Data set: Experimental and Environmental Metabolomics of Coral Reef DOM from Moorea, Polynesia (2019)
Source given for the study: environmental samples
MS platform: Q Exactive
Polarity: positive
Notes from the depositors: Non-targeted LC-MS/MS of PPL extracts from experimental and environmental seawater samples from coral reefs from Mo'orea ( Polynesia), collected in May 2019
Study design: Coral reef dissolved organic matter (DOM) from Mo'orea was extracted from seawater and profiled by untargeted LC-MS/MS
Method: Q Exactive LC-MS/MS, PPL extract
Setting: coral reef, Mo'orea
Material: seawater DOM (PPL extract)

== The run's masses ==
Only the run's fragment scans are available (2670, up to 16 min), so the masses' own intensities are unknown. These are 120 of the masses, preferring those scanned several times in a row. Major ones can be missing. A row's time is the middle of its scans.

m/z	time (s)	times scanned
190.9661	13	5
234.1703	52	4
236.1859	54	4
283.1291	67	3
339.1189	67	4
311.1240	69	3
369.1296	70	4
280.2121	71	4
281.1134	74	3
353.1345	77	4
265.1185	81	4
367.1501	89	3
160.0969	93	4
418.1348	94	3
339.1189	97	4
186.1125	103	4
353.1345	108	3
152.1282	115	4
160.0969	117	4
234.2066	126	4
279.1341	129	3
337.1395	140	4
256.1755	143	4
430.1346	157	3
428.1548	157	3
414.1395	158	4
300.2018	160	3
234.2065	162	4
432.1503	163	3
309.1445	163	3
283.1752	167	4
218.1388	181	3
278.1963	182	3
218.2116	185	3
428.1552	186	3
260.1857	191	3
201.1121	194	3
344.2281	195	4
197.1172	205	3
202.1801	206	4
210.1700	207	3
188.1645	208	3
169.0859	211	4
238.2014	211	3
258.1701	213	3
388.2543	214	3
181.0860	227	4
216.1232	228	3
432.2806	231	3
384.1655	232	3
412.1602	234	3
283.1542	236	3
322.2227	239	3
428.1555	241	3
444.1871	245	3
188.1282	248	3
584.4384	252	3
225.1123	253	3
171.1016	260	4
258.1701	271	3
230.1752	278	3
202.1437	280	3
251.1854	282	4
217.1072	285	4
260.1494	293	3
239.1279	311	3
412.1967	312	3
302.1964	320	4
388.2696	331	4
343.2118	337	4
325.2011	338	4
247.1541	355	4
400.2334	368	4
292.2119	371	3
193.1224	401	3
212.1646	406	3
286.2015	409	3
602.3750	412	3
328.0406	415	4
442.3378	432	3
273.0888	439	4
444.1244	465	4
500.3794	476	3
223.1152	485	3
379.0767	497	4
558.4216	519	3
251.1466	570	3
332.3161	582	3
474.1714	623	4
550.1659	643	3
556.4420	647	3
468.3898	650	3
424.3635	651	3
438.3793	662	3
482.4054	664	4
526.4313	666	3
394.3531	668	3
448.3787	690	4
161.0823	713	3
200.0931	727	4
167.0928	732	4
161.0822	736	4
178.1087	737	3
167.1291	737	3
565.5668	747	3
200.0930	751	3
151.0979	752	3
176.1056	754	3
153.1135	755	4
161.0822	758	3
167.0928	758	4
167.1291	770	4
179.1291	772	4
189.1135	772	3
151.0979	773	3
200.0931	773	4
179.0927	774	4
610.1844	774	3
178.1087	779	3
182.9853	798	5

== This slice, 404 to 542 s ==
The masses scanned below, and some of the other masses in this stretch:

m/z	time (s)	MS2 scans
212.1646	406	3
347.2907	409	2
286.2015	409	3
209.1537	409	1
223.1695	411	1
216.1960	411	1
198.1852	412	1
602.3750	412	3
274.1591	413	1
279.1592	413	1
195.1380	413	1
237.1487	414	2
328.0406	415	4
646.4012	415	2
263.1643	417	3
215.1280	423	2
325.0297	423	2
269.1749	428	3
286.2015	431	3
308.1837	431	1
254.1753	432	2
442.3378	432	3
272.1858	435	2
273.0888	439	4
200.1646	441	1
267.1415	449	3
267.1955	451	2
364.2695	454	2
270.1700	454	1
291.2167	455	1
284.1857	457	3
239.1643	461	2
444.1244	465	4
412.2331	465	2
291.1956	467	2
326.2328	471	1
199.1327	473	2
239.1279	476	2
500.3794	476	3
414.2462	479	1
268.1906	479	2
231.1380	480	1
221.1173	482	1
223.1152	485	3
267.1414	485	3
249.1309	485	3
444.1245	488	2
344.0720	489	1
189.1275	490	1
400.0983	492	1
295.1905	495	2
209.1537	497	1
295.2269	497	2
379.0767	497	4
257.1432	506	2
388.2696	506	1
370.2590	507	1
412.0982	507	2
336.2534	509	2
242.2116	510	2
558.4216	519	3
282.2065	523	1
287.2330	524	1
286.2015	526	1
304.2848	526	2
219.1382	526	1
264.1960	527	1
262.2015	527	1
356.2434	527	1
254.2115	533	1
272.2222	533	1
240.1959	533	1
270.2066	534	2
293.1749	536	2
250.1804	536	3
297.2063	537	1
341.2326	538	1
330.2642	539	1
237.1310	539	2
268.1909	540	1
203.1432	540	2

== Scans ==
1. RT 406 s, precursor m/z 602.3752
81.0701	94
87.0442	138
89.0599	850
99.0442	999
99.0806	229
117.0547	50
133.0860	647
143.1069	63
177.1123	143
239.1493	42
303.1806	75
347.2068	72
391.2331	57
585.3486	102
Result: C27H56NO13+; most likely C27H52O13 as [M+NH4]+. No structure assigned. Estimated probability 1.00.
Peak assignments: 585.3486: C27H53O13+ loss of NH3 | 303.1806: C15H27O6+ | 239.1493: C10H23O6+ | 177.1123: C8H17O4+ | 143.1069: C8H15O2+ | 133.0860: C6H13O3+ | 117.0547: C5H9O3+ | 99.0806: C6H11O+ | 99.0442: C5H7O2+ | 89.0599: C4H9O2+ | 87.0442: C4H7O2+ | 81.0701: C6H9+

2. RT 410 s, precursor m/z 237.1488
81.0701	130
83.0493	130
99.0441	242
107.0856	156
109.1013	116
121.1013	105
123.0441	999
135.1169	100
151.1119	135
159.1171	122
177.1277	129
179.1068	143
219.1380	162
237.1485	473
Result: Ion formula C14H21O3+; adduct and structure open. Estimated probability 1.00.
Peak assignments: 237.1485: precursor | 219.1380: C14H19O2+ loss of H2O | 179.1068: C11H15O2+ loss of C3H6O | 177.1277: C12H17O+ loss of C2H4O2 | 159.1171: C12H15+ loss of C2H6O3 | 151.1119: C10H15O+ loss of C4H6O2 | 135.1169: C10H15+ | 123.0441: C7H7O2+ | 109.1013: C8H13+ | 107.0856: C8H11+ | 99.0441: C5H7O2+ | 83.0493: C5H7O+ | 81.0701: C6H9+

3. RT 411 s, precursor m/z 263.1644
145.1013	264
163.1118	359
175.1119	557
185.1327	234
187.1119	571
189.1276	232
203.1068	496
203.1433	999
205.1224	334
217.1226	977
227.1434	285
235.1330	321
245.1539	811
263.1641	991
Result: Ion formula C16H23O3+; adduct and structure open. Estimated probability 1.00.
Peak assignments: 263.1641: precursor | 245.1539: C16H21O2+ loss of H2O | 235.1330: C14H19O3+ loss of C2H4 | 227.1434: C16H19O+ loss of 2 H2O | 217.1226: C14H17O2+ loss of C2H6O | 205.1224: C13H17O2+ loss of C3H6O | 203.1433: C14H19O+ loss of C2H4O2 | 203.1068: C13H15O2+ loss of C3H8O | 189.1276: C13H17O+ loss of C3H6O2 | 187.1119: C13H15O+ loss of C3H8O2 | 185.1327: C14H17+ loss of C2H6O3 | 175.1119: C12H15O+ loss of C4H8O2 | 163.1118: C11H15O+ | 145.1013: C11H13+

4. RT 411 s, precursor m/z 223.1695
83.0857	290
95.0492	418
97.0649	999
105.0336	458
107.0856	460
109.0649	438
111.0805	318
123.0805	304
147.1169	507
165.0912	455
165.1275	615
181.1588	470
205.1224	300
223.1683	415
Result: Ion formula C14H23O2+; adduct and structure open. Estimated probability 1.00.
Peak assignments: 223.1683: precursor | 181.1588: C12H21O+ loss of C2H2O | 165.1275: C11H17O+ loss of C3H6O | 165.0912: C10H13O2+ loss of C4H10 | 147.1169: C11H15+ loss of C3H8O2 | 111.0805: C7H11O+ | 109.0649: C7H9O+ | 107.0856: C8H11+ | 105.0336: C7H5O+ | 97.0649: C6H9O+ | 95.0492: C6H7O+ | 83.0857: C6H11+

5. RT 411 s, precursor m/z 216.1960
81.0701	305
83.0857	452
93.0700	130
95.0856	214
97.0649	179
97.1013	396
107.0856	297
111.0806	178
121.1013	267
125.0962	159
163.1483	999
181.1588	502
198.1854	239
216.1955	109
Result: Ion formula C12H26NO2+; adduct and structure open. Estimated probability 1.00.
Peak assignments: 216.1955: precursor | 198.1854: C12H24NO+ loss of H2O | 181.1588: C12H21O+ loss of H2O + NH3 | 163.1483: C12H19+ loss of 2 H2O + NH3 | 111.0806: C7H11O+ | 107.0856: C8H11+ | 97.1013: C7H13+ | 97.0649: C6H9O+ | 95.0856: C7H11+ | 93.0700: C7H9+ | 83.0857: C6H11+ | 81.0701: C6H9+

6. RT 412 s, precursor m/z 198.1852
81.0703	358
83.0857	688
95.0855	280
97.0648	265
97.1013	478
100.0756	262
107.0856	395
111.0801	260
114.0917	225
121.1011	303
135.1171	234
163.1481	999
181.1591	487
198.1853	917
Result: Ion formula C12H24NO+; adduct and structure open. Estimated probability 1.00.
Peak assignments: 198.1853: precursor | 181.1591: C12H21O+ loss of NH3 | 163.1481: C12H19+ loss of H2O + NH3 | 135.1171: C10H15+ | 114.0917: C6H12NO+ loss of C6H12 | 111.0801: C7H11O+ loss of C5H13N | 107.0856: C8H11+ | 100.0756: C5H10NO+ loss of C7H14 | 97.1013: C7H13+ | 97.0648: C6H9O+ | 95.0855: C7H11+ | 83.0857: C6H11+ | 81.0703: C6H9+

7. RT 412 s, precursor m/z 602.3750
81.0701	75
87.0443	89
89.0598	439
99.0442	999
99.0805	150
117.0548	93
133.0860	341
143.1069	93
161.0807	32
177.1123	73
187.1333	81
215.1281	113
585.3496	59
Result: C27H56NO13+; most likely C27H52O13 as [M+NH4]+. No structure assigned. Estimated probability 0.99.
Peak assignments: 585.3496: C27H53O13+ loss of NH3 | 215.1281: C11H19O4+ | 187.1333: C10H19O3+ | 177.1123: C8H17O4+ | 143.1069: C8H15O2+ | 133.0860: C6H13O3+ | 117.0548: C5H9O3+ | 99.0805: C6H11O+ | 99.0442: C5H7O2+ | 89.0598: C4H9O2+ | 87.0443: C4H7O2+ | 81.0701: C6H9+

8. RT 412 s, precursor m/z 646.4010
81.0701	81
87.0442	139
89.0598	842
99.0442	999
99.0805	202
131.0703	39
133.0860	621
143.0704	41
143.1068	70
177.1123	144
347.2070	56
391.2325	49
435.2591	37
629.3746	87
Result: C29H60NO14+; most likely C29H56O14 as [M+NH4]+. No structure assigned. Estimated probability 0.99.
Peak assignments: 629.3746: C29H57O14+ loss of NH3 | 347.2070: C17H31O7+ | 177.1123: C8H17O4+ | 143.1068: C8H15O2+ | 143.0704: C7H11O3+ | 133.0860: C6H13O3+ | 99.0805: C6H11O+ | 99.0442: C5H7O2+ | 89.0598: C4H9O2+ | 87.0442: C4H7O2+ | 81.0701: C6H9+
Chance of each structure for C29H56O14 [M+NH4]+: C#CCOCCOCCOCCOCCOCCOCCOCCOCCOCCOCCOCCOCCOCCO 0.21 | other 0.79

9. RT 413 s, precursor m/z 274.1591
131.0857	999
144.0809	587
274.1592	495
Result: C20H20N+; most likely C20H19N as [M+H]+. No structure assigned. Estimated probability 0.95.
Peak assignments: 274.1592: precursor | 144.0809: C10H10N+ | 131.0857: C10H11+

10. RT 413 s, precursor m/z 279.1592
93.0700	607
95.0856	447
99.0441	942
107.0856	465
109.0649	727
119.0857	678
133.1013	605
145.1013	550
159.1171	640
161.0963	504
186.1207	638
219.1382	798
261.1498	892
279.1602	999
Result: Ion formula C16H23O4+; adduct and structure open. Estimated probability 0.99.
Peak assignments: 279.1602: precursor | 219.1382: C14H19O2+ loss of C2H4O2 | 161.0963: C11H13O+ | 159.1171: C12H15+ | 145.1013: C11H13+ | 133.1013: C10H13+ | 119.0857: C9H11+ | 109.0649: C7H9O+ | 107.0856: C8H11+ | 99.0441: C5H7O2+ | 95.0856: C7H11+ | 93.0700: C7H9+
Chance of each structure: CC1CCC2C(C)C(=O)OC3OC4(C)CCC1C32COO4 as [M+H-H2O]+ 0.15 | CC(C=O)=CC(C)C1OC2(C)OC(C=CC23CO3)C1C as [M+H]+ 0.09 | CC1CC2C(C)C(=O)OC3OC4(C)CCC(C1C)C32OO4 as [M+H-H2O]+ 0.06 | other 0.70

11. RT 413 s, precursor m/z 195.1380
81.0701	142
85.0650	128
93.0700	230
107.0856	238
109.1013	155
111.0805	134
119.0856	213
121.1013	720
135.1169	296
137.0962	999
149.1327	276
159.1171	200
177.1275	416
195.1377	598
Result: Ion formula C12H19O2+; adduct and structure open. Estimated probability 1.00.
Peak assignments: 195.1377: precursor | 177.1275: C12H17O+ loss of H2O | 159.1171: C12H15+ loss of 2 H2O | 149.1327: C11H17+ loss of CH2O2 | 137.0962: C9H13O+ loss of C3H6O | 135.1169: C10H15+ loss of C2H4O2 | 119.0856: C9H11+ loss of C3H8O2 | 111.0805: C7H11O+ loss of C5H8O | 109.1013: C8H13+ loss of C4H6O2 | 107.0856: C8H11+ loss of C4H8O2 | 93.0700: C7H9+ | 85.0650: C5H9O+ | 81.0701: C6H9+

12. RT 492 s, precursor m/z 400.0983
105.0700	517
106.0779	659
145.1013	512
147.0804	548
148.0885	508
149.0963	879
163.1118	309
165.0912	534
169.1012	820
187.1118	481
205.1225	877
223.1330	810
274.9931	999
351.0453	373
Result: Candidate ion formulas, none certain: C17H23NO6PS+, score 0.72; C15H18N3O10+, score 0.12; C18H23ClNO5S+, score 0.09. Top candidate: [M+H]+ of C17H22NO6PS. If C17H23NO6PS+: assigned product ions: 351.0453 C16H16O5PS+, 223.1330 C13H19O3+, 205.1225 C13H17O2+, 187.1118 C13H15O+, 169.1012 C13H13+, 165.0912 C10H13O2+, 163.1118 C11H15O+, 149.0963 C10H13O+, 147.0804 C10H11O+, 145.1013 C11H13+, 105.0700 C8H9+.

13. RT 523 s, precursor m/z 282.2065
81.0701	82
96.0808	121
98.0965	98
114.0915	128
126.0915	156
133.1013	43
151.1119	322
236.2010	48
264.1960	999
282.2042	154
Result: Ion formula C16H28NO3+; adduct and structure open. Estimated probability 1.00.
Peak assignments: 282.2042: precursor | 264.1960: C16H26NO2+ loss of H2O | 236.2010: C15H26NO+ loss of CH2O2 | 151.1119: C10H15O+ | 133.1013: C10H13+ | 126.0915: C7H12NO+ | 114.0915: C6H12NO+ | 98.0965: C6H12N+ | 96.0808: C6H10N+ | 81.0701: C6H9+

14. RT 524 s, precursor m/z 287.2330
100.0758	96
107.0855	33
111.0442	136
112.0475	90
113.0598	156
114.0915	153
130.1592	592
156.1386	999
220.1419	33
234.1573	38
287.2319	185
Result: C15H31N2O3+; most likely C15H30N2O3 as [M+H]+. No structure assigned. Estimated probability 0.99.
Peak assignments: 287.2319: precursor | 156.1386: C9H18NO+ | 130.1592: C8H20N+ | 114.0915: C6H12NO+ | 113.0598: C6H9O2+ | 111.0442: C6H7O2+ | 100.0758: C5H10NO+

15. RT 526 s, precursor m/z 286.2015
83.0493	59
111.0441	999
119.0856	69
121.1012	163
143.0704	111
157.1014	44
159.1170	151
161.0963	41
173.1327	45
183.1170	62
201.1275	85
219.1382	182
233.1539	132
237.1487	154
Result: Ion formula C15H28NO4+; adduct and structure open. Estimated probability 1.00.
Peak assignments: 237.1487: C14H21O3+ | 233.1539: C15H21O2+ loss of 2 H2O + NH3 | 219.1382: C14H19O2+ | 201.1275: C14H17O+ | 183.1170: C14H15+ | 173.1327: C13H17+ | 159.1170: C12H15+ | 157.1014: C12H13+ | 143.0704: C7H11O3+ | 119.0856: C9H11+ | 111.0441: C6H7O2+ | 83.0493: C5H7O+

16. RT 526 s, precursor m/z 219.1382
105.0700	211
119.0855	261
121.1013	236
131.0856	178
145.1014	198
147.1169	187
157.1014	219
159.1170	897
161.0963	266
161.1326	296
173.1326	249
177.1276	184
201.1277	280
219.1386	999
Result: Ion formula C14H19O2+; adduct and structure open. Estimated probability 1.00.
Peak assignments: 219.1386: precursor | 201.1277: C14H17O+ loss of H2O | 177.1276: C12H17O+ loss of C2H2O | 173.1326: C13H17+ loss of CH2O2 | 161.1326: C12H17+ loss of C2H2O2 | 161.0963: C11H13O+ loss of C3H6O | 159.1170: C12H15+ loss of C2H4O2 | 157.1014: C12H13+ loss of C2H6O2 | 147.1169: C11H15+ loss of C3H4O2 | 145.1014: C11H13+ loss of C3H6O2 | 131.0856: C10H11+ loss of C4H8O2 | 119.0855: C9H11+ | 105.0700: C8H9+

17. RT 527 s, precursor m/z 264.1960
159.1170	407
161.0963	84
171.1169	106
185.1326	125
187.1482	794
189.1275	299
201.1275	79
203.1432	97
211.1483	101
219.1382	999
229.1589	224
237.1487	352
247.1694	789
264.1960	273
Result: Ion formula C16H26NO2+; adduct and structure open. Estimated probability 1.00.
Peak assignments: 264.1960: precursor | 247.1694: C16H23O2+ loss of NH3 | 229.1589: C16H21O+ loss of H2O + NH3 | 219.1382: C14H19O2+ loss of C2H7N | 211.1483: C16H19+ loss of 2 H2O + NH3 | 203.1432: C14H19O+ loss of C2H7NO | 201.1275: C14H17O+ | 189.1275: C13H17O+ loss of C3H9NO | 187.1482: C14H19+ loss of C2H7NO2 | 185.1326: C14H17+ | 171.1169: C13H15+ | 161.0963: C11H13O+ | 159.1170: C12H15+

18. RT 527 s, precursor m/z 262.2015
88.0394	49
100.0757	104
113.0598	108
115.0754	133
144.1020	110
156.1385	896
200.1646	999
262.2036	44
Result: Ion formula C13H28NO4+; adduct and structure open. Estimated probability 0.99.
Peak assignments: 262.2036: precursor | 200.1646: C11H22NO2+ loss of C2H6O2 | 156.1385: C9H18NO+ | 144.1020: C7H14NO2+ | 115.0754: C6H11O2+ | 113.0598: C6H9O2+ | 100.0757: C5H10NO+ | 88.0394: C3H6NO2+

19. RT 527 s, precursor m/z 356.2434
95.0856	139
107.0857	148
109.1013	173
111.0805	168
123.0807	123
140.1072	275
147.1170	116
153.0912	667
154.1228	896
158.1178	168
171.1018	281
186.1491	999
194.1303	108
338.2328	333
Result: C19H34NO5+; most likely C19H33NO5 as [M+H]+. No structure assigned. Estimated probability 0.87.
Peak assignments: 338.2328: C19H32NO4+ loss of H2O | 194.1303: C12H18O2+• | 186.1491: C10H20NO2+ | 171.1018: C9H15O3+ | 158.1178: C8H16NO2+ | 154.1228: C9H16NO+ | 153.0912: C9H13O2+ | 147.1170: C11H15+ | 140.1072: C8H14NO+ | 111.0805: C7H11O+ | 109.1013: C8H13+ | 107.0857: C8H11+ | 95.0856: C7H11+

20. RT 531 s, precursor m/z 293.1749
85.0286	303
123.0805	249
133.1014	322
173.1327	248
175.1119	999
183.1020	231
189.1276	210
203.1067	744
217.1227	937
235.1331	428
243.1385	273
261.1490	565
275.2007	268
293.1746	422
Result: Ion formula C17H25O4+; adduct and structure open. Estimated probability 1.00.
Peak assignments: 293.1746: precursor | 261.1490: C16H21O3+ loss of CH4O | 243.1385: C16H19O2+ | 235.1331: C14H19O3+ loss of C3H6O | 217.1227: C14H17O2+ loss of C3H8O2 | 203.1067: C13H15O2+ loss of C4H10O2 | 189.1276: C13H17O+ | 183.1020: C10H15O3+ | 175.1119: C12H15O+ | 173.1327: C13H17+ | 133.1014: C10H13+ | 85.0286: C4H5O2+

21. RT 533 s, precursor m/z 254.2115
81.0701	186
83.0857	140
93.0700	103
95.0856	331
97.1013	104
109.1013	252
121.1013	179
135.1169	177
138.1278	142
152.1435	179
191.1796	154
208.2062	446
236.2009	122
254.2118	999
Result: Ion formula C15H28NO2+; adduct and structure open. Estimated probability 0.99.
Peak assignments: 254.2118: precursor | 236.2009: C15H26NO+ loss of H2O | 208.2062: C14H26N+ loss of CH2O2 | 191.1796: C14H23+ loss of CH5NO2 | 152.1435: C10H18N+ | 138.1278: C9H16N+ | 135.1169: C10H15+ | 109.1013: C8H13+ | 97.1013: C7H13+ | 95.0856: C7H11+ | 93.0700: C7H9+ | 83.0857: C6H11+ | 81.0701: C6H9+

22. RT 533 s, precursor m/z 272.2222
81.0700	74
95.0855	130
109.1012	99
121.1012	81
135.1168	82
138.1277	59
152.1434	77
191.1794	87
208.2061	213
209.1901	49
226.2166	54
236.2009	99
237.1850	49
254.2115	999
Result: C15H30NO3+; most likely C15H29NO3 as [M+H]+. No structure assigned. Estimated probability 0.98.
Peak assignments: 254.2115: C15H28NO2+ loss of H2O | 237.1850: C15H25O2+ loss of H2O + NH3 | 236.2009: C15H26NO+ loss of 2 H2O | 226.2166: C14H28NO+ loss of CH2O2 | 209.1901: C14H25O+ loss of CH5NO2 | 208.2061: C14H26N+ loss of CH2O2 + H2O | 191.1794: C14H23+ | 152.1434: C10H18N+ | 138.1277: C9H16N+ | 135.1168: C10H15+ | 109.1012: C8H13+ | 95.0855: C7H11+ | 81.0700: C6H9+
Chance of each structure for C15H29NO3 [M+H]+: 15-amino-15-oxopentadecanoic acid, NC(=O)CCCCCCCCCCCCCC(=O)O (in silico) 0.16 | other 0.84

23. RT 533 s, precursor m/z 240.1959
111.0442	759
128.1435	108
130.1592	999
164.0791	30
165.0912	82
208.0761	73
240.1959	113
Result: C14H26NO2+; most likely C14H25NO2 as [M+H]+. No structure assigned. Estimated probability 0.91.
Peak assignments: 240.1959: precursor | 130.1592: C8H20N+ | 128.1435: C8H18N+ | 111.0442: C6H7O2+
Chance of each structure for C14H25NO2 [M+H]+: [5-[(octylamino)methyl]furan-2-yl]methanol, CCCCCCCCNCc1ccc(CO)o1 0.45 | [5-[(dibutylamino)methyl]furan-2-yl]methanol, CCCCN(CCCC)Cc1ccc(CO)o1 0.24 | [5-[[bis(2-methylpropyl)amino]methyl]furan-2-yl]methanol, CC(C)CN(Cc1ccc(CO)o1)CC(C)C 0.04 | other 0.27

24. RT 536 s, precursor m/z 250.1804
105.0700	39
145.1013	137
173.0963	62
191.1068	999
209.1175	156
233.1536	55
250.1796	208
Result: Ion formula C15H24NO2+; adduct and structure open. Estimated probability 1.00.
Peak assignments: 250.1796: precursor | 233.1536: C15H21O2+ loss of NH3 | 191.1068: C12H15O2+ loss of C3H9N | 173.0963: C12H13O+ | 145.1013: C11H13+

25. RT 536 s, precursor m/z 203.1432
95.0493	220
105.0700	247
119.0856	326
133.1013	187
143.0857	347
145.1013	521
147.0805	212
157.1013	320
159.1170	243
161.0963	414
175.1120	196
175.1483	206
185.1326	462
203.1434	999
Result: Ion formula C14H19O+; adduct and structure open. Estimated probability 1.00.
Peak assignments: 203.1434: precursor | 185.1326: C14H17+ loss of H2O | 175.1483: C13H19+ loss of CO | 175.1120: C12H15O+ loss of C2H4 | 161.0963: C11H13O+ loss of C3H6 | 159.1170: C12H15+ loss of C2H4O | 157.1013: C12H13+ loss of C2H6O | 147.0805: C10H11O+ loss of C4H8 | 145.1013: C11H13+ loss of C3H6O | 143.0857: C11H11+ loss of C3H8O | 133.1013: C10H13+ loss of C4H6O | 119.0856: C9H11+ loss of C5H8O | 105.0700: C8H9+ loss of C6H10O | 95.0493: C6H7O+

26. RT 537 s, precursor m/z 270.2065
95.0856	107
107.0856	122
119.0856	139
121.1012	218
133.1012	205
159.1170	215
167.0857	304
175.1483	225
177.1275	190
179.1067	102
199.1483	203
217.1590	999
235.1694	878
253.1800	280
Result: C15H28NO3+; most likely C15H24O3 as [M+NH4]+. No structure assigned. Estimated probability 0.99.
Peak assignments: 253.1800: C15H25O3+ loss of NH3 | 235.1694: C15H23O2+ loss of H2O + NH3 | 217.1590: C15H21O+ loss of 2 H2O + NH3 | 199.1483: C15H19+ | 177.1275: C12H17O+ | 175.1483: C13H19+ | 159.1170: C12H15+ | 133.1012: C10H13+ | 119.0856: C9H11+ | 107.0856: C8H11+ | 95.0856: C7H11+

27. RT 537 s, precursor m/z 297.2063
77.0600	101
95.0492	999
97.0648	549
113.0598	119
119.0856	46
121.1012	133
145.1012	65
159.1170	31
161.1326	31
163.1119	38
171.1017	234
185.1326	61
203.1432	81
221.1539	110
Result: Ion formula C17H29O4+; adduct and structure open. Estimated probability 0.91.
Peak assignments: 221.1539: C14H21O2+ loss of C3H8O2 | 203.1432: C14H19O+ | 185.1326: C14H17+ | 171.1017: C9H15O3+ | 145.1012: C11H13+ | 119.0856: C9H11+ | 113.0598: C6H9O2+ | 97.0648: C6H9O+ | 95.0492: C6H7O+ | 77.0600: C3H9O2+

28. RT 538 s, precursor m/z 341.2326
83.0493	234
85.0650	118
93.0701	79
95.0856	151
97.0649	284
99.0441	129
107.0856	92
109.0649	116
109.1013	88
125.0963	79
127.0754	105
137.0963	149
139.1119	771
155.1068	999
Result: Ion formula C19H33O5+; adduct and structure open. Estimated probability 0.91.
Peak assignments: 155.1068: C9H15O2+ | 139.1119: C9H15O+ | 137.0963: C9H13O+ | 127.0754: C7H11O2+ | 125.0963: C8H13O+ | 109.1013: C8H13+ | 109.0649: C7H9O+ | 107.0856: C8H11+ | 99.0441: C5H7O2+ | 97.0649: C6H9O+ | 95.0856: C7H11+ | 93.0701: C7H9+ | 85.0650: C5H9O+ | 83.0493: C5H7O+

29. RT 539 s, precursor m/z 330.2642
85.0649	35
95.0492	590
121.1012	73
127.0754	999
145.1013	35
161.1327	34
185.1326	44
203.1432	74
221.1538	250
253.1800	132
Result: C18H36NO4+; most likely C18H32O4 as [M+NH4]+. No structure assigned. Estimated probability 0.90.
Peak assignments: 253.1800: C15H25O3+ | 127.0754: C7H11O2+ | 95.0492: C6H7O+

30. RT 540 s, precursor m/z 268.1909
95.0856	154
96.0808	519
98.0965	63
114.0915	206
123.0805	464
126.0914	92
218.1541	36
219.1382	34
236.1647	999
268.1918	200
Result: Ion formula C15H26NO3+; adduct and structure open. Estimated probability 1.00.
Peak assignments: 268.1918: precursor | 236.1647: C14H22NO2+ loss of CH4O | 126.0914: C7H12NO+ | 114.0915: C6H12NO+ | 98.0965: C6H12N+ | 96.0808: C6H10N+ | 95.0856: C7H11+

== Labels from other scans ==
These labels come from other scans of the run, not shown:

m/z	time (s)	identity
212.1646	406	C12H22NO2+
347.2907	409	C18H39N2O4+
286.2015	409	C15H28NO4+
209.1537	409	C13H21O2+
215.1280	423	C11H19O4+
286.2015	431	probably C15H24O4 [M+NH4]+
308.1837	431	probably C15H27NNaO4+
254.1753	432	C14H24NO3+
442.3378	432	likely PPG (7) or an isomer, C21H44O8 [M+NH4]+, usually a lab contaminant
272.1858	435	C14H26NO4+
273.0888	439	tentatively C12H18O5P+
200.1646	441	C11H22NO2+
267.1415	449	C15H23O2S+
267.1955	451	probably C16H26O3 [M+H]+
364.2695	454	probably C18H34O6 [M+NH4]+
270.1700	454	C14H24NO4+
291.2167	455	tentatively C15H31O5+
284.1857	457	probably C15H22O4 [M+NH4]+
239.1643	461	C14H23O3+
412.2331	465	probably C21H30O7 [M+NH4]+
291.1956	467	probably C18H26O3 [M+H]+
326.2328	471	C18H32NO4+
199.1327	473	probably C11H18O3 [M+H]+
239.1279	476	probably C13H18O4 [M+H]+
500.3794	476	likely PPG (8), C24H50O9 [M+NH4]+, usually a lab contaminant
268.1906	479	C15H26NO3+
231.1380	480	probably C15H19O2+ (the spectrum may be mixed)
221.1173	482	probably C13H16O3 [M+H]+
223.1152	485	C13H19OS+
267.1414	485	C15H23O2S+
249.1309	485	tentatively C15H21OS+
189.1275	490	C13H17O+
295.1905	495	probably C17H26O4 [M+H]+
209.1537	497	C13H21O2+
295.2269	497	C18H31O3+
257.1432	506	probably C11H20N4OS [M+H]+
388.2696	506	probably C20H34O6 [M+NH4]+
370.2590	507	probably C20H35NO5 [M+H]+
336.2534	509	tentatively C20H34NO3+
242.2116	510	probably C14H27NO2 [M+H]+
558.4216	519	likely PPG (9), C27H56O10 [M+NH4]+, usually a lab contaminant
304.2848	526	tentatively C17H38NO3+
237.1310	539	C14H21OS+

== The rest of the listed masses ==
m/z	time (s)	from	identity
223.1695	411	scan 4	C14H23O2+
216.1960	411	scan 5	C12H26NO2+
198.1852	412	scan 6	C12H24NO+
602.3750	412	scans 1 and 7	probably C27H52O13 [M+NH4]+, in a PEG-type series, so probably a contaminant
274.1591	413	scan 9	probably C20H19N [M+H]+
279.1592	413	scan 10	C16H23O4+
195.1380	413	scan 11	C12H19O2+
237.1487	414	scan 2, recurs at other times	C14H21O3+ (perhaps background, or a peak's tail)
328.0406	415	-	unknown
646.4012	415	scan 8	probably C29H56O14 [M+NH4]+, in a PEG-type series, so probably a contaminant
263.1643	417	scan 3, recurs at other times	C16H23O3+ (perhaps background, or a peak's tail)
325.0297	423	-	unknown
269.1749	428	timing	probably [M+H]+ of the molecule that gives 286.2015 (C15H24O4)
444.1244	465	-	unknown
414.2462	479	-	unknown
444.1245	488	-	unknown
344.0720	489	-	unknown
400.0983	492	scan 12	unknown
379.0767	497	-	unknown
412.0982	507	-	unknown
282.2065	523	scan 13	C16H28NO3+
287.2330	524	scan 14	probably C15H30N2O3 [M+H]+
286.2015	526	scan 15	C15H28NO4+
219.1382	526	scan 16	C14H19O2+
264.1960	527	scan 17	C16H26NO2+
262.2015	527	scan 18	C13H28NO4+
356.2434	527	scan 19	probably C19H33NO5 [M+H]+
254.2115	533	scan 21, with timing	probably [M+H-H2O]+ of the molecule that gives 272.2222 (C15H29NO3)
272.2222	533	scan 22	probably C15H29NO3 [M+H]+
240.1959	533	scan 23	probably C14H25NO2 [M+H]+
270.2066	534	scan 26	probably C15H24O3 [M+NH4]+
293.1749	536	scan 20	C17H25O4+
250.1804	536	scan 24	C15H24NO2+
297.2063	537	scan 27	C17H29O4+
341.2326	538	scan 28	C19H33O5+
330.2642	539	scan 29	probably C18H32O4 [M+NH4]+
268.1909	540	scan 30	C15H26NO3+
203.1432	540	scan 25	C14H19O+

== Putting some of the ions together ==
- At 431 s, 2 masses probably come from one molecule, C15H24O4: 286.2015 [M+NH4]+ and 269.1749 [M+H]+.
- At 533 s, 2 masses probably come from one molecule, C15H29NO3: 272.2222 [M+H]+ and 254.2115 [M+H-H2O]+.